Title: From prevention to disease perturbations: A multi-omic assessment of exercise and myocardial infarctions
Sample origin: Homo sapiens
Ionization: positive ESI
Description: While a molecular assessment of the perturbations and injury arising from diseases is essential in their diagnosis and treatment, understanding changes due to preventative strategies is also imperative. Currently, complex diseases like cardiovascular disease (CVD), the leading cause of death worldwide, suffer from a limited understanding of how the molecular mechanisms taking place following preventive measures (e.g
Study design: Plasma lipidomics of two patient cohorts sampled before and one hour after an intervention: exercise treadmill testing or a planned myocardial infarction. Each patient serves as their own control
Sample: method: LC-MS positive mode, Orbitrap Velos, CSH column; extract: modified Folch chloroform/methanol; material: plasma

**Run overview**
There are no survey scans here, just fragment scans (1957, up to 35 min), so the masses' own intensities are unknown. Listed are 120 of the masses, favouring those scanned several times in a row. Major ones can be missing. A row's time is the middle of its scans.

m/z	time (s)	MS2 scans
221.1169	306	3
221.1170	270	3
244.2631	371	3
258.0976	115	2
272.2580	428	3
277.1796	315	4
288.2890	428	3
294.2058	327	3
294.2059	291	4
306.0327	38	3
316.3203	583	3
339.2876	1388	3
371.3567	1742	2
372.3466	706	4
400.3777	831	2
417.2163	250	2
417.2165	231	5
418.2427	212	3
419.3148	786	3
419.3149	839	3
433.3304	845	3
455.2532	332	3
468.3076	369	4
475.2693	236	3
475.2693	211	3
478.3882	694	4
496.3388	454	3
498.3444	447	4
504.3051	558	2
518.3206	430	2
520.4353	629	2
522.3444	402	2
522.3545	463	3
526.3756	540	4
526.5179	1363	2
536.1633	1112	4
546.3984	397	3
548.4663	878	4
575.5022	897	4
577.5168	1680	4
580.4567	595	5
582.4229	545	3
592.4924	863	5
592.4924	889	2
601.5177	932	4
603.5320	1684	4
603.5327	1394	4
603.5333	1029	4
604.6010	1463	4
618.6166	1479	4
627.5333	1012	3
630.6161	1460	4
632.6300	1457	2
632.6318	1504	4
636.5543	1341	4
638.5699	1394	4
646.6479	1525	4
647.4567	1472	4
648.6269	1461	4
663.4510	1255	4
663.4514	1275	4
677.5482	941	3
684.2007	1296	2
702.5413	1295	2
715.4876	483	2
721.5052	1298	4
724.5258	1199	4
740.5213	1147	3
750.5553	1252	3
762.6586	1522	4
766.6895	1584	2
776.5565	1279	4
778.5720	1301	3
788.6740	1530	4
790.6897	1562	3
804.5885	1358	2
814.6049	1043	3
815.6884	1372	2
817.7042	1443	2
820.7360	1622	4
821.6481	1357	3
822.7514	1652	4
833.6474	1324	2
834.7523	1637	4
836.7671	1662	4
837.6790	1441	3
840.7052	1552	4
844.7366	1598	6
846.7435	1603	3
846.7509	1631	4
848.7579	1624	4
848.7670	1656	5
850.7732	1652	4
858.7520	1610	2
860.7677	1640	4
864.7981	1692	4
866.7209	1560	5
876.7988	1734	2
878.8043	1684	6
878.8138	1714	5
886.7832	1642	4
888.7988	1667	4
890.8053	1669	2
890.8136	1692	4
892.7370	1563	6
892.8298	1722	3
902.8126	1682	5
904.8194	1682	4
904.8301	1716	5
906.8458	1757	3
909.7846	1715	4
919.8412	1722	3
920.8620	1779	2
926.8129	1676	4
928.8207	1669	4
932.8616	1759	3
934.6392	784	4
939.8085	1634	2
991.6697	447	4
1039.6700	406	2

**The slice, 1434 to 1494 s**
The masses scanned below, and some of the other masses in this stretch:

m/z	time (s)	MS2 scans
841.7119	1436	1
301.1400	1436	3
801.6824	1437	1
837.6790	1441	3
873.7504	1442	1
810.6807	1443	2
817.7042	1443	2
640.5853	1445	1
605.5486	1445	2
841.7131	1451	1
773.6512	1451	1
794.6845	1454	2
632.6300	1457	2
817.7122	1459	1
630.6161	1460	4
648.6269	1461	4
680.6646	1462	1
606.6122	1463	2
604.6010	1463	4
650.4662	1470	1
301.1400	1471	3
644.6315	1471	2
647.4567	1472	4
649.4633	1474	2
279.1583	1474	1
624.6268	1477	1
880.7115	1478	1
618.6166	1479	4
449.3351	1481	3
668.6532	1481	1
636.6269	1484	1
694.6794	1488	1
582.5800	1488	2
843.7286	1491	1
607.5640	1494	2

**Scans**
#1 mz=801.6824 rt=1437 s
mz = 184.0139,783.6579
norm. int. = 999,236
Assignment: A weak lead: SM 41:1;O2, C46H94N2O6P, [M]+. (p = 0.51)

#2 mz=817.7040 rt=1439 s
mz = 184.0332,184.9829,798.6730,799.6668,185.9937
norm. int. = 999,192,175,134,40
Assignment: Ion formula probably C47H96N2O6P+. What was isolated is the M+2 isotope of that ion.

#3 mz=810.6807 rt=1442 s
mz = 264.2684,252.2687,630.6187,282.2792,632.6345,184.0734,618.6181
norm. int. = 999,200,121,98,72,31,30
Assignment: The fragments point to hexosylceramide: HexCer 18:1;O2/24:1, C48H91NO8, [M+H]+.
Peak formulas, by exact mass: 632.6345 = C42H82NO2+; 630.6187 = C42H80NO2+; 282.2792 = C18H36NO+; 264.2684 = C18H34N+; 252.2687 = C17H34N+

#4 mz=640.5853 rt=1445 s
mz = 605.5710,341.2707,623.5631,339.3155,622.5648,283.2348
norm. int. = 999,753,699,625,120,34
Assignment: A weak lead: Cer 39:1;O4, C39H77NO5, [M+H]+. (p = 0.59).
Peak formulas, by exact mass: 623.5631 = C39H75O5+ (loss of NH3)

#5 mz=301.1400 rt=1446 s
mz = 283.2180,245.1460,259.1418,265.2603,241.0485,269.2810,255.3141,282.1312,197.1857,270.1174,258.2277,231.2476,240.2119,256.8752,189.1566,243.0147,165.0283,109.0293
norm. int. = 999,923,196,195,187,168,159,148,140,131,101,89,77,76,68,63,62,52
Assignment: Ion formula probably C16H22NaO4+. This scan alone may not settle the call.

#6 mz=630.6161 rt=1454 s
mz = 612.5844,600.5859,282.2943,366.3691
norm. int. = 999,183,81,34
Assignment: A weak lead: Cer 42:2;O2, C42H81NO3, [M+H-H2O]+. This scan alone may not settle the call. (p = 0.63).
Peak formulas, by exact mass: 612.5844 = C42H76O2+•; 600.5859 = C41H76O2+•

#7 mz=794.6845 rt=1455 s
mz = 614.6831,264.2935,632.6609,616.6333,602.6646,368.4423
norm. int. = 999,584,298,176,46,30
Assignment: The ion is C48H92NO7+. This scan alone may not settle the call.

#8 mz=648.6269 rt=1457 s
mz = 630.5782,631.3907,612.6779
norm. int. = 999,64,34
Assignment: Elutes with scan 6, and together they fit one molecule, C42H81NO3, as [M+H-H2O]+ there and [M+H]+ here. Going by this scan only: Likely inorganic or metal-containing ion. (p = 0.65)

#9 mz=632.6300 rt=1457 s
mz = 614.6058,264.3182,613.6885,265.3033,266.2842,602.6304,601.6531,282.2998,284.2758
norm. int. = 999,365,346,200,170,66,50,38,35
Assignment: The ion is C42H82NO2+. This scan alone may not settle the call. Much of the strong signal is not assigned to this ion.

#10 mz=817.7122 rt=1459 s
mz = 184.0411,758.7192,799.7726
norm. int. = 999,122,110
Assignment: Ion formula probably C47H98N2O6P+. This scan alone may not settle the call.

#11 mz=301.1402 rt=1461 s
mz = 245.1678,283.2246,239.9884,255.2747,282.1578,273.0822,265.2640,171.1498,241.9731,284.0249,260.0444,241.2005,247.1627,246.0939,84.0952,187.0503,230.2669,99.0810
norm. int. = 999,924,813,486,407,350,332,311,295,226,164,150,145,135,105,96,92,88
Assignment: Ion formula probably C16H22NaO4+. This scan alone may not settle the call.

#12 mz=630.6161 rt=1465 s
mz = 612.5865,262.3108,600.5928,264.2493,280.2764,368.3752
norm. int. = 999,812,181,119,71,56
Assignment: The ion is C42H80NO2+. This scan alone may not settle the call. Much of the strong signal is not assigned to this ion.

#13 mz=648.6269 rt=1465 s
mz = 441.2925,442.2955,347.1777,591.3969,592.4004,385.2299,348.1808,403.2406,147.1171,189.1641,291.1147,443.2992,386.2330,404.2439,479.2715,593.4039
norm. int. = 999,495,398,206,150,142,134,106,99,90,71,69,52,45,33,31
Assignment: Comes out with scan 6, and the two masses fit one molecule, C42H81NO3, as [M+H-H2O]+ there and [M+H]+ here. So this ion is probably C42H82NO3+.

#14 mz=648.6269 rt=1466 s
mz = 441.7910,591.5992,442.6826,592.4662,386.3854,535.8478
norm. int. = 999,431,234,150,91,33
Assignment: Comes out with scan 6, and together they fit one molecule, C42H81NO3, as [M+H-H2O]+ there and [M+H]+ here. From this scan alone: Likely inorganic or metal-containing ion. (p = 0.65)

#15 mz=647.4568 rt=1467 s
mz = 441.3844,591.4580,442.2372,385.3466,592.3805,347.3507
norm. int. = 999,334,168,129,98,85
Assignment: [M+H]+ of C42H63O3P; best candidate, uncertain: Irgafos 168, CC(C)(C)c1ccc(OP(Oc2ccc(C(C)(C)C)cc2C(C)(C)C)Oc2ccc(C(C)(C)C)cc2C(C)(C)C)c(C(C)(C)C)c1. (p = 0.53). Class: Benzene and substituted derivatives. This scan alone may not settle the call.
Chance of each structure for C42H63O3P [M+H]+: Irgafos 168, CC(C)(C)c1ccc(OP(Oc2ccc(C(C)(C)C)cc2C(C)(C)C)Oc2ccc(C(C)(C)C)cc2C(C)(C)C)c(C(C)(C)C)c1 0.53; tris(3,5-ditert-butylphenyl) phosphite, CC(C)(C)c1cc(OP(Oc2cc(C(C)(C)C)cc(C(C)(C)C)c2)Oc2cc(C(C)(C)C)cc(C(C)(C)C)c2)cc(C(C)(C)C)c1 0.03; not listed 0.44

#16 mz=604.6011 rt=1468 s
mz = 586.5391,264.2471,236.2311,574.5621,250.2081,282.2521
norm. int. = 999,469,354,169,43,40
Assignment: Ion formula probably C40H78NO2+. Much of the strong signal is not assigned to this ion.

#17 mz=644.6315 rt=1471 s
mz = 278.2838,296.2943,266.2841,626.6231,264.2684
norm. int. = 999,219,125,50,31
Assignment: The ion is C43H82NO2+. (p = 1.00). Class: Sphingolipids.
Peak formulas, by exact mass: 626.6231 = C43H80NO+ (loss of H2O); 296.2943 = C19H38NO+; 278.2838 = C19H36N+; 266.2841 = C18H36N+

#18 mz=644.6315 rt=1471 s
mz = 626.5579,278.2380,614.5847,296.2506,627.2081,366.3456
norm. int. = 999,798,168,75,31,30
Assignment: The ion is C43H82NO2+. This scan alone may not settle the call. Much of the strong signal is not assigned to this ion.

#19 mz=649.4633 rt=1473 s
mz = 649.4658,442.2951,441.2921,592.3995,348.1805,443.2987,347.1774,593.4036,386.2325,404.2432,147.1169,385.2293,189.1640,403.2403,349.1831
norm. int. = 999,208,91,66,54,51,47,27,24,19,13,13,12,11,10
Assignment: Ion formula probably C42H64O3P+. What was isolated is the M+2 isotope of that ion.

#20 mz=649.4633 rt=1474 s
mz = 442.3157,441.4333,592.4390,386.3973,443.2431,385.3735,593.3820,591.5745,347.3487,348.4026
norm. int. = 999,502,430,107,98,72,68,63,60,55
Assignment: Ion formula probably C42H64O3P+. What was isolated is the M+2 isotope of that ion.

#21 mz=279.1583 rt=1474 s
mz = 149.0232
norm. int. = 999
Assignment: C16H23O4+; most likely C16H22O4 as [M+H]+. No structure assigned. (p = 0.81). Class: Benzene and substituted derivatives. This scan alone may not settle the call.
Chance of each structure for C16H22O4 [M+H]+: Dibutyl phthalate, CCCCOC(=O)c1ccccc1C(=O)OCCCC 0.25; Diisobutyl phthalate, CC(C)COC(=O)c1ccccc1C(=O)OCC(C)C 0.07; Octyl hydrogen phthalate, CCCCCCCCOC(=O)c1ccccc1C(=O)O 0.05; not listed 0.63
Peak formulas, by exact mass: 149.0232 = C8H5O3+

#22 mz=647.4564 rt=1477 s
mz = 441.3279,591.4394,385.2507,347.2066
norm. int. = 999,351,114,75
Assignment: C42H64O3P+; most likely C42H63O3P as [M+H]+. No structure assigned. (p = 0.77). Class: Benzene and substituted derivatives. This scan alone may not settle the call.
Chance of each structure for C42H63O3P [M+H]+: Irgafos 168, CC(C)(C)c1ccc(OP(Oc2ccc(C(C)(C)C)cc2C(C)(C)C)Oc2ccc(C(C)(C)C)cc2C(C)(C)C)c(C(C)(C)C)c1 0.11; CC(C)(C)c1cc(P(c2cc(C(C)(C)C)c(O)c(C(C)(C)C)c2)c2cc(C(C)(C)C)c(O)c(C(C)(C)C)c2)cc(C(C)(C)C)c1O 0.07; tris(3,5-ditert-butylphenyl) phosphite, CC(C)(C)c1cc(OP(Oc2cc(C(C)(C)C)cc(C(C)(C)C)c2)Oc2cc(C(C)(C)C)cc(C(C)(C)C)c2)cc(C(C)(C)C)c1 0.03; tris(2,4-dibutylphenyl) phosphite, CCCCc1ccc(OP(Oc2ccc(CCCC)cc2CCCC)Oc2ccc(CCCC)cc2CCCC)c(CCCC)c1 0.03; tris(2,3-dibutylphenyl) phosphite, CCCCc1cccc(OP(Oc2cccc(CCCC)c2CCCC)Oc2cccc(CCCC)c2CCCC)c1CCCC 0.03; not listed 0.73

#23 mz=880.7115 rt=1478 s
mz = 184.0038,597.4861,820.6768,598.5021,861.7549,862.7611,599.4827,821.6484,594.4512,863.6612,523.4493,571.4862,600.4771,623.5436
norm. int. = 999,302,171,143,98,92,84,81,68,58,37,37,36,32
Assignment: Ion formula probably C52H99NO7P+. This scan alone may not settle the call.

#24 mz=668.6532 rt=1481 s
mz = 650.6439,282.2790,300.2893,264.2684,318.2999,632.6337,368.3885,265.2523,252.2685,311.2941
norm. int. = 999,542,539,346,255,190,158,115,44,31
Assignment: Likely the lipid Cer 42:0;O3 (C42H85NO4, [M+H]+). (p = 0.72).
Peak formulas, by exact mass: 650.6439 = C42H84NO3+ (loss of H2O); 632.6337 = C42H82NO2+ (loss of 2 H2O); 368.3885 = C24H50NO+; 318.2999 = C18H40NO3+; 300.2893 = C18H38NO2+; 282.2790 = C18H36NO+; 265.2523 = C18H33O+; 264.2684 = C18H34N+; 252.2685 = C17H34N+

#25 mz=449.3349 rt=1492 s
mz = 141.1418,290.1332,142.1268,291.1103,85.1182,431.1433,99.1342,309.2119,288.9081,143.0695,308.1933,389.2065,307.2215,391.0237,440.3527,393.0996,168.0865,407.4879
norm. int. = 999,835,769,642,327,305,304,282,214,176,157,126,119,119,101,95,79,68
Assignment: Ion formula probably C26H45N2O4+. This scan alone may not settle the call. Much of the strong signal is not assigned to this ion.

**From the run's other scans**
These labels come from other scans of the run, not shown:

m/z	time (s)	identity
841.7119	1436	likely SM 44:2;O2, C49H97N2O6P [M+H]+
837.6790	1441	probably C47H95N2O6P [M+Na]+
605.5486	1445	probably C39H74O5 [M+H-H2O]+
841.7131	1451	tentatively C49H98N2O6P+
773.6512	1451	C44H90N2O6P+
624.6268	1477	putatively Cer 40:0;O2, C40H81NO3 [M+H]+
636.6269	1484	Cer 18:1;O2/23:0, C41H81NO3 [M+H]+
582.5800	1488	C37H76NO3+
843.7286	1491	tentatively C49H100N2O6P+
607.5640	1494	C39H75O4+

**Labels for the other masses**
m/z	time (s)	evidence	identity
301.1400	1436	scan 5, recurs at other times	tentatively C16H22NaO4+ (perhaps background, or a peak's tail)
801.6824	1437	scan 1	tentatively SM 41:1;O2, C46H94N2O6P [M]+
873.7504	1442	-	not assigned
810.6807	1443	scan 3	HexCer 18:1;O2/24:1, C48H91NO8 [M+H]+
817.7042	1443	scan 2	perhaps an isotope peak of C47H96N2O6P+
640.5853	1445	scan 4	tentatively Cer 39:1;O4, C39H77NO5 [M+H]+
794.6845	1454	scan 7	probably C48H92NO7+
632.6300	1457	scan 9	probably C42H82NO2+ (the spectrum may be mixed)
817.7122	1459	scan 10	tentatively C47H98N2O6P+
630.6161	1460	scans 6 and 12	tentatively Cer 42:2;O2, C42H81NO3 [M+H-H2O]+
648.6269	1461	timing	probably [M+H]+ of the molecule that gives 630.6161 (tentatively Cer 42:2;O2)
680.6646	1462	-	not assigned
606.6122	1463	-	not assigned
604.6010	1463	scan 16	tentatively C40H78NO2+ (the spectrum may be mixed)
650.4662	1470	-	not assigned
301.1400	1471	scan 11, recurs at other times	tentatively C16H22NaO4+ (perhaps background, or a peak's tail)
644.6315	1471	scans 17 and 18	C43H82NO2+
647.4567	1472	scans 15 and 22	tentatively Irgafos 168, C42H63O3P [M+H]+, usually a lab contaminant
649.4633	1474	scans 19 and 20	perhaps an isotope peak of C42H64O3P+
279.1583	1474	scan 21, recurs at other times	probably C16H22O4 [M+H]+ (perhaps background, or a peak's tail)
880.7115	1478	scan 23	tentatively C52H99NO7P+
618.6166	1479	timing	probably [M+H-H2O]+ of the molecule that gives 636.6269 (Cer 18:1;O2/23:0)
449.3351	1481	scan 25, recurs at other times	tentatively C26H45N2O4+ (the spectrum may be mixed) (perhaps background, or a peak's tail)
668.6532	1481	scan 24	likely Cer 42:0;O3, C42H85NO4 [M+H]+
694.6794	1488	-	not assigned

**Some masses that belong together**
- At 1460 s, 2 masses probably come from one molecule, tentatively Cer 42:2;O2 (C42H81NO3): 630.6161 [M+H-H2O]+ and 648.6269 [M+H]+.
- At 1484 s, 2 masses probably come from one molecule, Cer 18:1;O2/23:0 (C41H81NO3): 636.6269 [M+H]+ and 618.6166 [M+H-H2O]+.